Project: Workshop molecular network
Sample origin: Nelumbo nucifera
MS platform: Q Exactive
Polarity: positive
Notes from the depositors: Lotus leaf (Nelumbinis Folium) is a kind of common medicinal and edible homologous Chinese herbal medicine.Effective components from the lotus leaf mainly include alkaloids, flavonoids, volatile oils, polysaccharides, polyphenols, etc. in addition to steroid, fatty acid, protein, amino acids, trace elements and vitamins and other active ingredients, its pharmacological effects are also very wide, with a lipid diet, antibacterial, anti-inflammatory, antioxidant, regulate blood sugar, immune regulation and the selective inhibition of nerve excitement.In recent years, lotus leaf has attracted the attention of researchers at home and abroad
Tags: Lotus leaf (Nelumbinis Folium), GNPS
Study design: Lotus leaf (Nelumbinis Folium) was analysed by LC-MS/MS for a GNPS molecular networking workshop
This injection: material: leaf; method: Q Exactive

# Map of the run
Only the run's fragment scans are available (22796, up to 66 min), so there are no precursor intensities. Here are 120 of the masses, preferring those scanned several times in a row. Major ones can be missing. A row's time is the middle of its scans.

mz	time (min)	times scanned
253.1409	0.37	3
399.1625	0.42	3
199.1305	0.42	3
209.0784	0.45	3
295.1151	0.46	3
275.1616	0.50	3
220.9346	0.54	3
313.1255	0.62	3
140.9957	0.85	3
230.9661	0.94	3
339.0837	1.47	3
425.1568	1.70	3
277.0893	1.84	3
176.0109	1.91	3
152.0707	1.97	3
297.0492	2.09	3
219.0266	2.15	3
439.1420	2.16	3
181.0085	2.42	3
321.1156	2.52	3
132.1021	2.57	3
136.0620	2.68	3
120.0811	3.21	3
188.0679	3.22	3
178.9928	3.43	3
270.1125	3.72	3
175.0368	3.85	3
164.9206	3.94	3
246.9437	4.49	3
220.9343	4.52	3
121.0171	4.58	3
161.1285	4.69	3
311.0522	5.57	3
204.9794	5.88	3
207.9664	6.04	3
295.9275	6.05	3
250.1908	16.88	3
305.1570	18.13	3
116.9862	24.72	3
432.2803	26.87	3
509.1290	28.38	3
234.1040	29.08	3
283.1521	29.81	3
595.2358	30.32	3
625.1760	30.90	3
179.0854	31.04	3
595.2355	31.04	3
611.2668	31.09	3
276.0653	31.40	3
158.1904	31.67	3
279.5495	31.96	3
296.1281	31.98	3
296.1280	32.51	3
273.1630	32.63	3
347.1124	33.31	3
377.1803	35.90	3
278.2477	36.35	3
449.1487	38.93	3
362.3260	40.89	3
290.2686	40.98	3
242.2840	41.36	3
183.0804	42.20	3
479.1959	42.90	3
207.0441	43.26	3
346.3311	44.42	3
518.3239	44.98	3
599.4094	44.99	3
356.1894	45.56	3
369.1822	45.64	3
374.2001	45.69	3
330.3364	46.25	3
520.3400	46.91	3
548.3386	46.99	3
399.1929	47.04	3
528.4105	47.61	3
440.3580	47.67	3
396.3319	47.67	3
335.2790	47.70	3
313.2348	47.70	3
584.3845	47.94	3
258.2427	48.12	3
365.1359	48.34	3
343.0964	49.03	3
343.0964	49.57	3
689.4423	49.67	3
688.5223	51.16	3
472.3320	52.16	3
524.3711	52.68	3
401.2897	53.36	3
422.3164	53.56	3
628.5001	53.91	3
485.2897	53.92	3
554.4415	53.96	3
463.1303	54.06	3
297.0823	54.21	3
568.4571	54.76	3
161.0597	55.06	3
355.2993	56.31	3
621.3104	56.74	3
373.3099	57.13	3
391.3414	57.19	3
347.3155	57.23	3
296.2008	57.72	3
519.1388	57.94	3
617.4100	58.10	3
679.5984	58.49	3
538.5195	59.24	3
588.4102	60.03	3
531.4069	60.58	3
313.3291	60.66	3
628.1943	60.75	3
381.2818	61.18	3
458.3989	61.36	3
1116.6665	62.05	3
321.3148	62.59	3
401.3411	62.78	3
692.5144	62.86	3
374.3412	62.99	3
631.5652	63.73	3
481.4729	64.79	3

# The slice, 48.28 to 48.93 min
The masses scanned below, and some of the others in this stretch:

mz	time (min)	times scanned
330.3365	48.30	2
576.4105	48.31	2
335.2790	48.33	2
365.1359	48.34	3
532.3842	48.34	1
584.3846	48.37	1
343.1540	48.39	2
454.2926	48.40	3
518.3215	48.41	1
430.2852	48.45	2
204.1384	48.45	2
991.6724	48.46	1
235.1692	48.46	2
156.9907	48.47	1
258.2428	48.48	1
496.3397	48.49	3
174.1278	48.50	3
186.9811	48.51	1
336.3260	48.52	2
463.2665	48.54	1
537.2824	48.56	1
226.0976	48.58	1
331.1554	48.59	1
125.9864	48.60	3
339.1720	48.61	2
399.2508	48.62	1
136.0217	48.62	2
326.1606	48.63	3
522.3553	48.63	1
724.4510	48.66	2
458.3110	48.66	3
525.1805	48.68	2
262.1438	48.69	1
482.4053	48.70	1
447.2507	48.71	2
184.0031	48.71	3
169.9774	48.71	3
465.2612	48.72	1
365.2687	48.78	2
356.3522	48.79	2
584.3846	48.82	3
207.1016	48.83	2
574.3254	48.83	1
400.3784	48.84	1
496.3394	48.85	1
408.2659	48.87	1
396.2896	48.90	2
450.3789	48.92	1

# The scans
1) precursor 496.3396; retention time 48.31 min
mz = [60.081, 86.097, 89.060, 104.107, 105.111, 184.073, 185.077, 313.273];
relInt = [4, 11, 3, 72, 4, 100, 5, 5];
[M+H]+ of LPC 16:0, C24H50NO7P (rule-based lipid annotation).
Assigned peaks:
313.273 = C19H37O3+
184.073 = C5H15NO4P+
104.107 = C5H14NO+
86.097 = C5H12N+

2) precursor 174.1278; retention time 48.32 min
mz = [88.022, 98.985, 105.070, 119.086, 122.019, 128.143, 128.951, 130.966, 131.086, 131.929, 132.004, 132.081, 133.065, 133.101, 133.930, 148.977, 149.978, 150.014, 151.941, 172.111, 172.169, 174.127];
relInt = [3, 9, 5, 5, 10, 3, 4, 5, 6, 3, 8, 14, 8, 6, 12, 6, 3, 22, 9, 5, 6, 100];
Tentative composition C12H16N+. The call may need more than this one scan.

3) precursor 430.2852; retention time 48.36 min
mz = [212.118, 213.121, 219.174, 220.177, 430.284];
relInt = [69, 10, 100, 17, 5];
Tentative composition C28H36N3O+.
Assigned peaks:
430.284 = precursor
219.174 = C15H23O+
212.118 = C13H14N3+
Possible structures for C28H35N3O [M+H]+ (probability):
13% CC(C)(C)c1cc(CNC(=Nc2ccccc2)Nc2ccccc2)cc(C(C)(C)C)c1O (in silico)
87% something else

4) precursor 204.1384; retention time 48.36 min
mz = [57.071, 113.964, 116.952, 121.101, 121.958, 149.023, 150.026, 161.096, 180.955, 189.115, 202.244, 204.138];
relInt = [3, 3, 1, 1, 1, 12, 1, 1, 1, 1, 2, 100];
Tentative composition C13H18NO+.

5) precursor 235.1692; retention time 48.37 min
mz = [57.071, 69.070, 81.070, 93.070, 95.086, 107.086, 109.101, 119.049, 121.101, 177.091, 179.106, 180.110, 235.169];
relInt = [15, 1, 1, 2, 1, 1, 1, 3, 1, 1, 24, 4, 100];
[M+H]+ of C15H22O2; a weak lead is 3,5-Ditert-butyl-4-hydroxybenzaldehyde, CC(C)(C)c1cc(C=O)cc(C(C)(C)C)c1O or something close to it.
Assigned peaks:
235.169 = precursor
179.106 = C11H15O2+ (C4H8 lost)
121.101 = C9H13+
119.049 = C8H7O+
109.101 = C8H13+
107.086 = C8H11+
95.086 = C7H11+
93.070 = C7H9+
81.070 = C6H9+
57.071 = C4H9+
Possible structures for C15H22O2 [M+H]+ (probability):
42% 3,5-Ditert-butyl-4-hydroxybenzaldehyde, CC(C)(C)c1cc(C=O)cc(C(C)(C)C)c1O
6% 3,5-Di-tert-butylsalicylaldehyde, CC(C)(C)c1cc(C=O)c(O)c(C(C)(C)C)c1
52% something else

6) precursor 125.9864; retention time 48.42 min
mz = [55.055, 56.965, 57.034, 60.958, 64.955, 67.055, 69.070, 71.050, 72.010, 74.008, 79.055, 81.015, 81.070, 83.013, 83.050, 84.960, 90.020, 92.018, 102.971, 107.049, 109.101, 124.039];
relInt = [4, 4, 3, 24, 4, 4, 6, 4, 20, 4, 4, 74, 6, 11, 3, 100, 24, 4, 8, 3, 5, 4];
No confident match or formula.

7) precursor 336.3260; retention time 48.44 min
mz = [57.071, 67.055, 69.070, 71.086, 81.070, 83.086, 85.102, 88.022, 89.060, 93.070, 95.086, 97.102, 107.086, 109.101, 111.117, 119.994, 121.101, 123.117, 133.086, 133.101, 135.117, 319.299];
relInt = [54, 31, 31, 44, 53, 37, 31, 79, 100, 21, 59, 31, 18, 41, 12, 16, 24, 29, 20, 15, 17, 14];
The ion is C22H42NO+. A better scan would help confirm this.
Assigned peaks:
319.299 = C22H39O+ (NH3 lost)
135.117 = C10H15+
133.101 = C10H13+
123.117 = C9H15+
121.101 = C9H13+
111.117 = C8H15+
109.101 = C8H13+
107.086 = C8H11+
97.102 = C7H13+
95.086 = C7H11+
93.070 = C7H9+
85.102 = C6H13+
83.086 = C6H11+
81.070 = C6H9+
71.086 = C5H11+
69.070 = C5H9+
67.055 = C5H7+
57.071 = C4H9+

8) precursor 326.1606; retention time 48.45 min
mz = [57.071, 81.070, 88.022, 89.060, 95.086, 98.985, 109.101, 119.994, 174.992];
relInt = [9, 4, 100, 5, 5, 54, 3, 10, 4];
[M+H]+ of C17H27NOS2; a weak lead is CN(C)C(=S)Sc1cc(C(C)(C)C)c(O)c(C(C)(C)C)c1 or something close to it.
Assigned peaks:
119.994 = C3H6NS2+
95.086 = C7H11+
88.022 = C3H6NS+
57.071 = C4H9+
Possible structures for C17H27NOS2 [M+H]+ (probability):
35% CN(C)C(=S)Sc1cc(C(C)(C)C)c(O)c(C(C)(C)C)c1
65% something else

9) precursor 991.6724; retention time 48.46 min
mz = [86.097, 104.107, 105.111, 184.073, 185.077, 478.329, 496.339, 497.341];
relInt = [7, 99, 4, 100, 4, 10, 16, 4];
Appears at about the same time as scan 1, and the two masses fit one molecule, C24H50NO7P, as [M+H]+ there and [2M+H]+ here. That would make the ion C48H101N2O14P2+.
Assigned peaks:
496.339 = C24H51NO7P+
478.329 = C24H49NO6P+
184.073 = C5H15NO4P+
104.107 = C5H14NO+
86.097 = C5H12N+

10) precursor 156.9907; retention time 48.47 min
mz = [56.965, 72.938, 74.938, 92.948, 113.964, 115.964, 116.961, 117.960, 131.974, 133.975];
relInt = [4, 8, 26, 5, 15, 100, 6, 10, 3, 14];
Likely inorganic or metal-containing ion.

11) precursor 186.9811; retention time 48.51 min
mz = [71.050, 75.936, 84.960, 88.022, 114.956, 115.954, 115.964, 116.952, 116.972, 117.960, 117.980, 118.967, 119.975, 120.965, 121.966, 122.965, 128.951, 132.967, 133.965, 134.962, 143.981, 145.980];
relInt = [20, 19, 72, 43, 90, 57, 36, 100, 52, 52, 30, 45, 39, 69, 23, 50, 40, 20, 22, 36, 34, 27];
Likely inorganic or metal-containing ion.

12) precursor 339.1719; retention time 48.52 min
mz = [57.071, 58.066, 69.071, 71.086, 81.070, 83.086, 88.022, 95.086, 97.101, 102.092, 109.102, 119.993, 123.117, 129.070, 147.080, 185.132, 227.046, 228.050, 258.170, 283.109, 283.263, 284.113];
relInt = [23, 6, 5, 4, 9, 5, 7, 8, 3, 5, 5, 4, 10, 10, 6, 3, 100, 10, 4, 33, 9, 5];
Neutral losses: C4H8 to 283.109. By mass alone: 147.080 C10H11O+, 129.070 C10H9+, 123.117 C9H15+, 95.086 C7H11+, 81.070 C6H9+. Tentative formulas, best first: C18H28O4P+ 0.15.

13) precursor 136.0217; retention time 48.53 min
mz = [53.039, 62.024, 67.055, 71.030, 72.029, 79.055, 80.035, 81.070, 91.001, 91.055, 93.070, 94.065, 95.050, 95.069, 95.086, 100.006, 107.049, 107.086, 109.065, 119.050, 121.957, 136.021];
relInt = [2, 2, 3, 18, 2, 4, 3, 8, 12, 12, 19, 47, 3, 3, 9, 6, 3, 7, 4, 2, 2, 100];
Tentative composition C7H6NS+. The call may need more than this one scan. Much of the strong signal is not assigned to this ion.

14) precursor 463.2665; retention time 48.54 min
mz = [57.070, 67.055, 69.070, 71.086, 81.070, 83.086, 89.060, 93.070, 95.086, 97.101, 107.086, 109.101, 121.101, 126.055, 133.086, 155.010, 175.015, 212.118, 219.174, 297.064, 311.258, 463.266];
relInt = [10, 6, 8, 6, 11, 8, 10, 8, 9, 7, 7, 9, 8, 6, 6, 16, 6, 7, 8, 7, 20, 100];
C24H40NaO7+; most likely C24H40O7 as [M+Na]+. No structure assigned. This ion alone may not settle the call.
Assigned peaks:
463.266 = precursor
311.258 = C19H35O3+
219.174 = C15H23O+
212.118 = C13H17NaO+•
121.101 = C9H13+
109.101 = C8H13+
107.086 = C8H11+
97.101 = C7H13+
95.086 = C7H11+
93.070 = C7H9+
83.086 = C6H11+
81.070 = C6H9+
71.086 = C5H11+
69.070 = C5H9+
67.055 = C5H7+
57.070 = C4H9+

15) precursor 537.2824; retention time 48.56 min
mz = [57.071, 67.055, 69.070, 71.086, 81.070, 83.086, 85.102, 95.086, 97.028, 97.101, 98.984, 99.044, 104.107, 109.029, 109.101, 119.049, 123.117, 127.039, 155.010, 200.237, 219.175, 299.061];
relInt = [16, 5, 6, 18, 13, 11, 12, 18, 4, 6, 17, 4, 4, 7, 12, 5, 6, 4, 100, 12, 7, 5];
By mass alone: 123.117 C9H15+, 109.101 C8H13+, 109.029 C6H5O2+, 97.101 C7H13+, 95.086 C7H11+, 85.102 C6H13+, 83.086 C6H11+, 81.070 C6H9+, 71.086 C5H11+, 69.070 C5H9+. Tentative formulas, best first: C30H42NaO7+ 0.24.

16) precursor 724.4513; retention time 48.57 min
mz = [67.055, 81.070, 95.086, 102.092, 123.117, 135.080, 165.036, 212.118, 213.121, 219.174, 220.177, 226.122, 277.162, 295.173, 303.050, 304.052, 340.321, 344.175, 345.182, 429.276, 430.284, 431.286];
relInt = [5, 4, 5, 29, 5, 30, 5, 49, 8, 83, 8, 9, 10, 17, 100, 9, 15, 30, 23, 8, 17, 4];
By mass alone: 135.080 C9H11O+, 123.117 C9H15+, 102.092 C5H12NO+, 95.086 C7H11+.

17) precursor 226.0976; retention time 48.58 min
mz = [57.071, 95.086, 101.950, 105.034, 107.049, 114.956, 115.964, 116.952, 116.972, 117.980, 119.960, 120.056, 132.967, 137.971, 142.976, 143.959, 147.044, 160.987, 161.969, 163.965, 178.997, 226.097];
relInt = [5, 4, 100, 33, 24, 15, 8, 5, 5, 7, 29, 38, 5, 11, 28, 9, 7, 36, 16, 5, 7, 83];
Tentative composition C13H12N3O+. Much of the strong signal is not assigned to this ion.

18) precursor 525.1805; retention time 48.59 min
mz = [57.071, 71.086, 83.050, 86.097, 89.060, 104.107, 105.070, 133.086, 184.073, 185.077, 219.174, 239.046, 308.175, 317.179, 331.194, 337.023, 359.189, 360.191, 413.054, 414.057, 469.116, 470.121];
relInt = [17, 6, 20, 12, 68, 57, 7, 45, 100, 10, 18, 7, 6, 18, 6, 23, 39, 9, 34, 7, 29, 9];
By mass alone: 133.086 C6H13O3+, 105.070 C8H9+, 104.107 C5H14NO+, 89.060 C4H9O2+, 86.097 C5H12N+, 83.050 C5H7O+, 71.086 C5H11+. Possible markers: 133.086 (polyethylene glycol unit), 104.107 (choline), 89.060 (polyethylene glycol unit).

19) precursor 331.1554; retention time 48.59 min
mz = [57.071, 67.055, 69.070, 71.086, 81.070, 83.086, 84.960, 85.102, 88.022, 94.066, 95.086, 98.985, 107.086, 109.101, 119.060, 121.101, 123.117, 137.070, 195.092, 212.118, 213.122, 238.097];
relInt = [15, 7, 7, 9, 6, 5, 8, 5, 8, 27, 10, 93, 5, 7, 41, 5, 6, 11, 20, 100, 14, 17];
Tentative composition C20H19N4O+. Class: Benzene and substituted derivatives.
Assigned peaks:
238.097 = C14H12N3O+ (C6H7N lost)
212.118 = C13H14N3+
195.092 = C13H11N2+
137.070 = C7H9N2O+
121.101 = C9H13+
119.060 = C7H7N2+
109.101 = C8H13+
107.086 = C8H11+
95.086 = C7H11+
94.066 = C6H8N+
83.086 = C6H11+
81.070 = C6H9+
71.086 = C5H11+
69.070 = C5H9+
67.055 = C5H7+
57.071 = C4H9+
Possible structures for C20H18N4O [M+H]+ (probability):
34% 1-(N,N'-diphenylcarbamimidoyl)-3-phenylurea, O=C(NC(=Nc1ccccc1)Nc1ccccc1)Nc1ccccc1
66% something else

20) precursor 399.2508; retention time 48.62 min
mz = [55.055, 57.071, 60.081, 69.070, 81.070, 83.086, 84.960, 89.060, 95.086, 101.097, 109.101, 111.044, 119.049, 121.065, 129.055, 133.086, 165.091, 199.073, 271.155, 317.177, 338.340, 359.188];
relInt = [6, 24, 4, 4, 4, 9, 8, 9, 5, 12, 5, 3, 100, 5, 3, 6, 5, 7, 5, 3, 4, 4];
Tentative composition C18H40O7P+. The call may need more than this one scan.
Assigned peaks:
199.073 = C6H16O5P+
165.091 = C10H13O2+
133.086 = C6H13O3+
121.065 = C8H9O+
119.049 = C8H7O+
109.101 = C8H13+
101.097 = C6H13O+
95.086 = C7H11+
89.060 = C4H9O2+
83.086 = C6H11+
57.071 = C4H9+
55.055 = C4H7+
Possible structures for C18H39O7P [M+H]+ (probability):
31% Tri(butoxyethyl)phosphate, CCCCOCCOP(=O)(OCCOCCCC)OCCOCCCC
69% something else

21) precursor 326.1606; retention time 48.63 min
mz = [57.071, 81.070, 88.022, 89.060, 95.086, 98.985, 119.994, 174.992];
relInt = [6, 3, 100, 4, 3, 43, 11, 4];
[M+H]+ of C17H27NOS2; a weak lead is CN(C)C(=S)Sc1cc(C(C)(C)C)c(O)c(C(C)(C)C)c1 or something close to it.
Assigned peaks:
119.994 = C3H6NS2+
88.022 = C3H6NS+
57.071 = C4H9+
Possible structures for C17H27NOS2 [M+H]+ (probability):
35% CN(C)C(=S)Sc1cc(C(C)(C)C)c(O)c(C(C)(C)C)c1
65% something else

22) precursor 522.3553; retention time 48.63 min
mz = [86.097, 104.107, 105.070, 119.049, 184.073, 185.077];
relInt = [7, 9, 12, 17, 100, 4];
lysophosphatidylcholine; LPC 18:1; C26H52NO7P; [M+H]+.
Assigned peaks:
184.073 = C5H15NO4P+
119.049 = C8H7O+
105.070 = C8H9+
104.107 = C5H14NO+
86.097 = C5H12N+

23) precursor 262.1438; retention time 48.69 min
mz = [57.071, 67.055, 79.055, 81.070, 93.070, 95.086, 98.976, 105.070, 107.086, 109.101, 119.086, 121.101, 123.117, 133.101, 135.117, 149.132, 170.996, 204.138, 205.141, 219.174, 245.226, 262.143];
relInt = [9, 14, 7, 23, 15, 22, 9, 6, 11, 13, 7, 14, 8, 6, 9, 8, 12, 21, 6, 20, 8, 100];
The ion is C15H20NO3+.
Assigned peaks:
262.143 = precursor
204.138 = C13H18NO+ (C2H2O2 lost)
149.132 = C11H17+
135.117 = C10H15+
133.101 = C10H13+
123.117 = C9H15+
121.101 = C9H13+
119.086 = C9H11+
109.101 = C8H13+
107.086 = C8H11+
105.070 = C8H9+
95.086 = C7H11+
93.070 = C7H9+
81.070 = C6H9+
79.055 = C6H7+
67.055 = C5H7+
57.071 = C4H9+

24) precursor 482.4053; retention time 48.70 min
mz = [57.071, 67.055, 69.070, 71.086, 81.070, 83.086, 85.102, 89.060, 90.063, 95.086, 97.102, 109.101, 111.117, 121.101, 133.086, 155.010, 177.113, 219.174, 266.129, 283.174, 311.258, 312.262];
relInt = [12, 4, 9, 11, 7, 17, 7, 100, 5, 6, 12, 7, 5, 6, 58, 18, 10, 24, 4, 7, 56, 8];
C25H56NO7+; most likely C25H52O7 as [M+NH4]+. No structure assigned. Class: Organooxygen compounds. A better scan would help confirm this.
Assigned peaks:
219.174 = C15H23O+
121.101 = C9H13+
111.117 = C8H15+
109.101 = C8H13+
97.102 = C7H13+
95.086 = C7H11+
85.102 = C6H13+
83.086 = C6H11+
81.070 = C6H9+
71.086 = C5H11+
69.070 = C5H9+
57.071 = C4H9+
Possible structures for C25H52O7 [M+NH4]+ (probability):
17% CCCCCCCCCCCCCOCCOCCOCCOCCOCCOCCO
10% CCCCCCCCCCCC(C)OCCOCCOCCOCCOCCOCCO (in silico)
3% CC(C)CCCCCCCCCCOCCOCCOCCOCCOCCOCCO
70% something else

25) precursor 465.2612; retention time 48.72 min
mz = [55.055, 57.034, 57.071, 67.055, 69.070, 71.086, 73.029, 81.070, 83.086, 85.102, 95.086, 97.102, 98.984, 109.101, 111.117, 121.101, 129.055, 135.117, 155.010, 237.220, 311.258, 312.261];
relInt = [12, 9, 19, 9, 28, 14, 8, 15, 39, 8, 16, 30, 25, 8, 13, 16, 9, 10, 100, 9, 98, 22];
A weak lead: LPG 16:1, C22H43O9P, [M+H-H2O]+.
Assigned peaks:
311.258 = C19H35O3+
155.010 = C3H8O5P+
135.117 = C10H15+
129.055 = C6H9O3+
121.101 = C9H13+
111.117 = C8H15+
109.101 = C8H13+
98.984 = H4O4P+
97.102 = C7H13+
95.086 = C7H11+
85.102 = C6H13+
83.086 = C6H11+
81.070 = C6H9+
73.029 = C3H5O2+
71.086 = C5H11+
69.070 = C5H9+
67.055 = C5H7+
57.071 = C4H9+
57.034 = C3H5O+
55.055 = C4H7+

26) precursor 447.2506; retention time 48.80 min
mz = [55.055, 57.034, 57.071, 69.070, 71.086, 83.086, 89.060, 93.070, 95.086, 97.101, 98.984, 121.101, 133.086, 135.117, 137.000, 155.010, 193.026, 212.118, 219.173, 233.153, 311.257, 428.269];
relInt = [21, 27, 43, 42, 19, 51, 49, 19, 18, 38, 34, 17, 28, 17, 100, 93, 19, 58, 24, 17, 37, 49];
Elutes with scan 25, and together they fit one molecule, C22H43O9P, as [M+H-H2O]+ there and [M+H-2H2O]+ here. Going by this scan only: By mass alone: 135.117 C10H15+, 133.086 C6H13O3+, 121.101 C9H13+, 97.101 C7H13+, 95.086 C7H11+, 93.070 C7H9+, 89.060 C4H9O2+, 83.086 C6H11+, 71.086 C5H11+, 69.070 C5H9+. Possible markers: 133.086 (polyethylene glycol unit), 89.060 (polyethylene glycol unit).

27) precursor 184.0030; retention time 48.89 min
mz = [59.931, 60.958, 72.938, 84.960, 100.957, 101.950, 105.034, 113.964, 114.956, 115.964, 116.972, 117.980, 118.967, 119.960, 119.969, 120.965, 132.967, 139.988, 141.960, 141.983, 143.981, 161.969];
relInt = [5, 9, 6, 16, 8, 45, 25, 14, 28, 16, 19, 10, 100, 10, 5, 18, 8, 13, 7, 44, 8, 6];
Likely inorganic or metal-containing ion.

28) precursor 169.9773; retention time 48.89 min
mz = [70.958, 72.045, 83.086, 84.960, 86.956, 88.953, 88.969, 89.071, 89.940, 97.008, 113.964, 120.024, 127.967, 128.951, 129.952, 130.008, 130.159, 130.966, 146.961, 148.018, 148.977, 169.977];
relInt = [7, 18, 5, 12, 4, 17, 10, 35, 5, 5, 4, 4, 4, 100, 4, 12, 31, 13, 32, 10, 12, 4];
Likely inorganic or metal-containing ion.

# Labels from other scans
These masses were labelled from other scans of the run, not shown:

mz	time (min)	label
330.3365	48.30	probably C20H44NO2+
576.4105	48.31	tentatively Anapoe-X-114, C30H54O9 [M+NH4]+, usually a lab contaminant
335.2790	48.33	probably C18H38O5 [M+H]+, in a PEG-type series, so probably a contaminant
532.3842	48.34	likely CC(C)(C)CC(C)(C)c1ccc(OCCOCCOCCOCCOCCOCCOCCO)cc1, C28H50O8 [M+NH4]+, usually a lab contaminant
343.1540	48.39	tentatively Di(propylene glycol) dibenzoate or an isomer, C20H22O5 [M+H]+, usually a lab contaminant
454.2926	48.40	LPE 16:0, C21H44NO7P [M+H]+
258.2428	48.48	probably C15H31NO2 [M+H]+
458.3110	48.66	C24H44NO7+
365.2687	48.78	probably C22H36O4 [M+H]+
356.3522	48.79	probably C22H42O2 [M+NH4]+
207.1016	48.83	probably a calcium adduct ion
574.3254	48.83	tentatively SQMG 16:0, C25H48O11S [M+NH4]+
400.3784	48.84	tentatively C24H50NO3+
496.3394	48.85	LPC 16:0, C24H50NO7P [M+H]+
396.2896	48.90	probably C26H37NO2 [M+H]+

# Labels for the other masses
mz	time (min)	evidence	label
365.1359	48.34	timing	probably [M+Na]+ of the molecule that gives 343.1540 (tentatively Di(propylene glycol) dibenzoate or an isomer), usually a lab contaminant
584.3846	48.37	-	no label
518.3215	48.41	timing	probably [M+Na]+ of the molecule that gives 496.3397 (LPC 16:0)
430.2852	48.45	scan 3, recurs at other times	tentatively C28H36N3O+ (perhaps background, or a peak's tail)
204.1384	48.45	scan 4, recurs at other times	tentatively C13H18NO+ (perhaps background, or a peak's tail)
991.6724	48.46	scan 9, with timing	probably [2M+H]+ of the molecule that gives 496.3397 (LPC 16:0)
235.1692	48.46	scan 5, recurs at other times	tentatively 3,5-Ditert-butyl-4-hydroxybenzaldehyde or an isomer, C15H22O2 [M+H]+, usually a lab contaminant (perhaps background, or a peak's tail)
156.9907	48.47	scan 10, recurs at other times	probably an inorganic or metal-containing ion (perhaps background, or a peak's tail)
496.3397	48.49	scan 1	LPC 16:0, C24H50NO7P [M+H]+
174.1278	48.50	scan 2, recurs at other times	tentatively C12H16N+ (perhaps background, or a peak's tail)
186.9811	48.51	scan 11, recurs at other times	probably an inorganic or metal-containing ion (perhaps background, or a peak's tail)
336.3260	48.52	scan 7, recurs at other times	probably C22H42NO+ (perhaps background, or a peak's tail)
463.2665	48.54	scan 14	probably C24H40O7 [M+Na]+
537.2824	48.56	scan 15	no label
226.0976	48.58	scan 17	tentatively C13H12N3O+ (the spectrum may be mixed)
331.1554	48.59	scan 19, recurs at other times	tentatively C20H19N4O+ (perhaps background, or a peak's tail)
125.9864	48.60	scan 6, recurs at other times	no label (perhaps background, or a peak's tail)
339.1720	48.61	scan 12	no label
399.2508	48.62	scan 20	tentatively C18H40O7P+
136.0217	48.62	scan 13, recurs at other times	tentatively C7H6NS+ (the spectrum may be mixed) (perhaps background, or a peak's tail)
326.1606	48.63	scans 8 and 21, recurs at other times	tentatively CN(C)C(=S)Sc1cc(C(C)(C)C)c(O)c(C(C)(C)C)c1 or an isomer, C17H27NOS2 [M+H]+ (perhaps background, or a peak's tail)
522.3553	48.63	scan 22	LPC 18:1, C26H52NO7P [M+H]+
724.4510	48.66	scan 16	no label
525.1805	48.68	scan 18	no label
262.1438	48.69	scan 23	C15H20NO3+
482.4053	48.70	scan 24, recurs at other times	probably C25H52O7 [M+NH4]+ (perhaps background, or a peak's tail)
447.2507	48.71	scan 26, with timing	probably [M+H-2H2O]+ of the molecule that gives 465.2612 (tentatively LPG 16:1)
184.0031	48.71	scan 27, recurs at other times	probably an inorganic or metal-containing ion (perhaps background, or a peak's tail)
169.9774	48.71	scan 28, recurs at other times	probably an inorganic or metal-containing ion (perhaps background, or a peak's tail)
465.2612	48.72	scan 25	tentatively LPG 16:1, C22H43O9P [M+H-H2O]+
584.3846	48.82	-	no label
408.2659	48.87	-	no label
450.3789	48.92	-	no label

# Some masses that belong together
- At 48.39 min, 2 masses probably come from one molecule, tentatively Di(propylene glycol) dibenzoate or an isomer (C20H22O5), usually a lab contaminant: 343.1540 [M+H]+ and 365.1359 [M+Na]+.
- At 48.49 min, 3 masses probably come from one molecule, LPC 16:0 (C24H50NO7P): 496.3397 [M+H]+, 518.3215 [M+Na]+ and 991.6724 [2M+H]+.
- At 48.72 min, 2 masses probably come from one molecule, tentatively LPG 16:1 (C22H43O9P): 465.2612 [M+H-H2O]+ and 447.2507 [M+H-2H2O]+.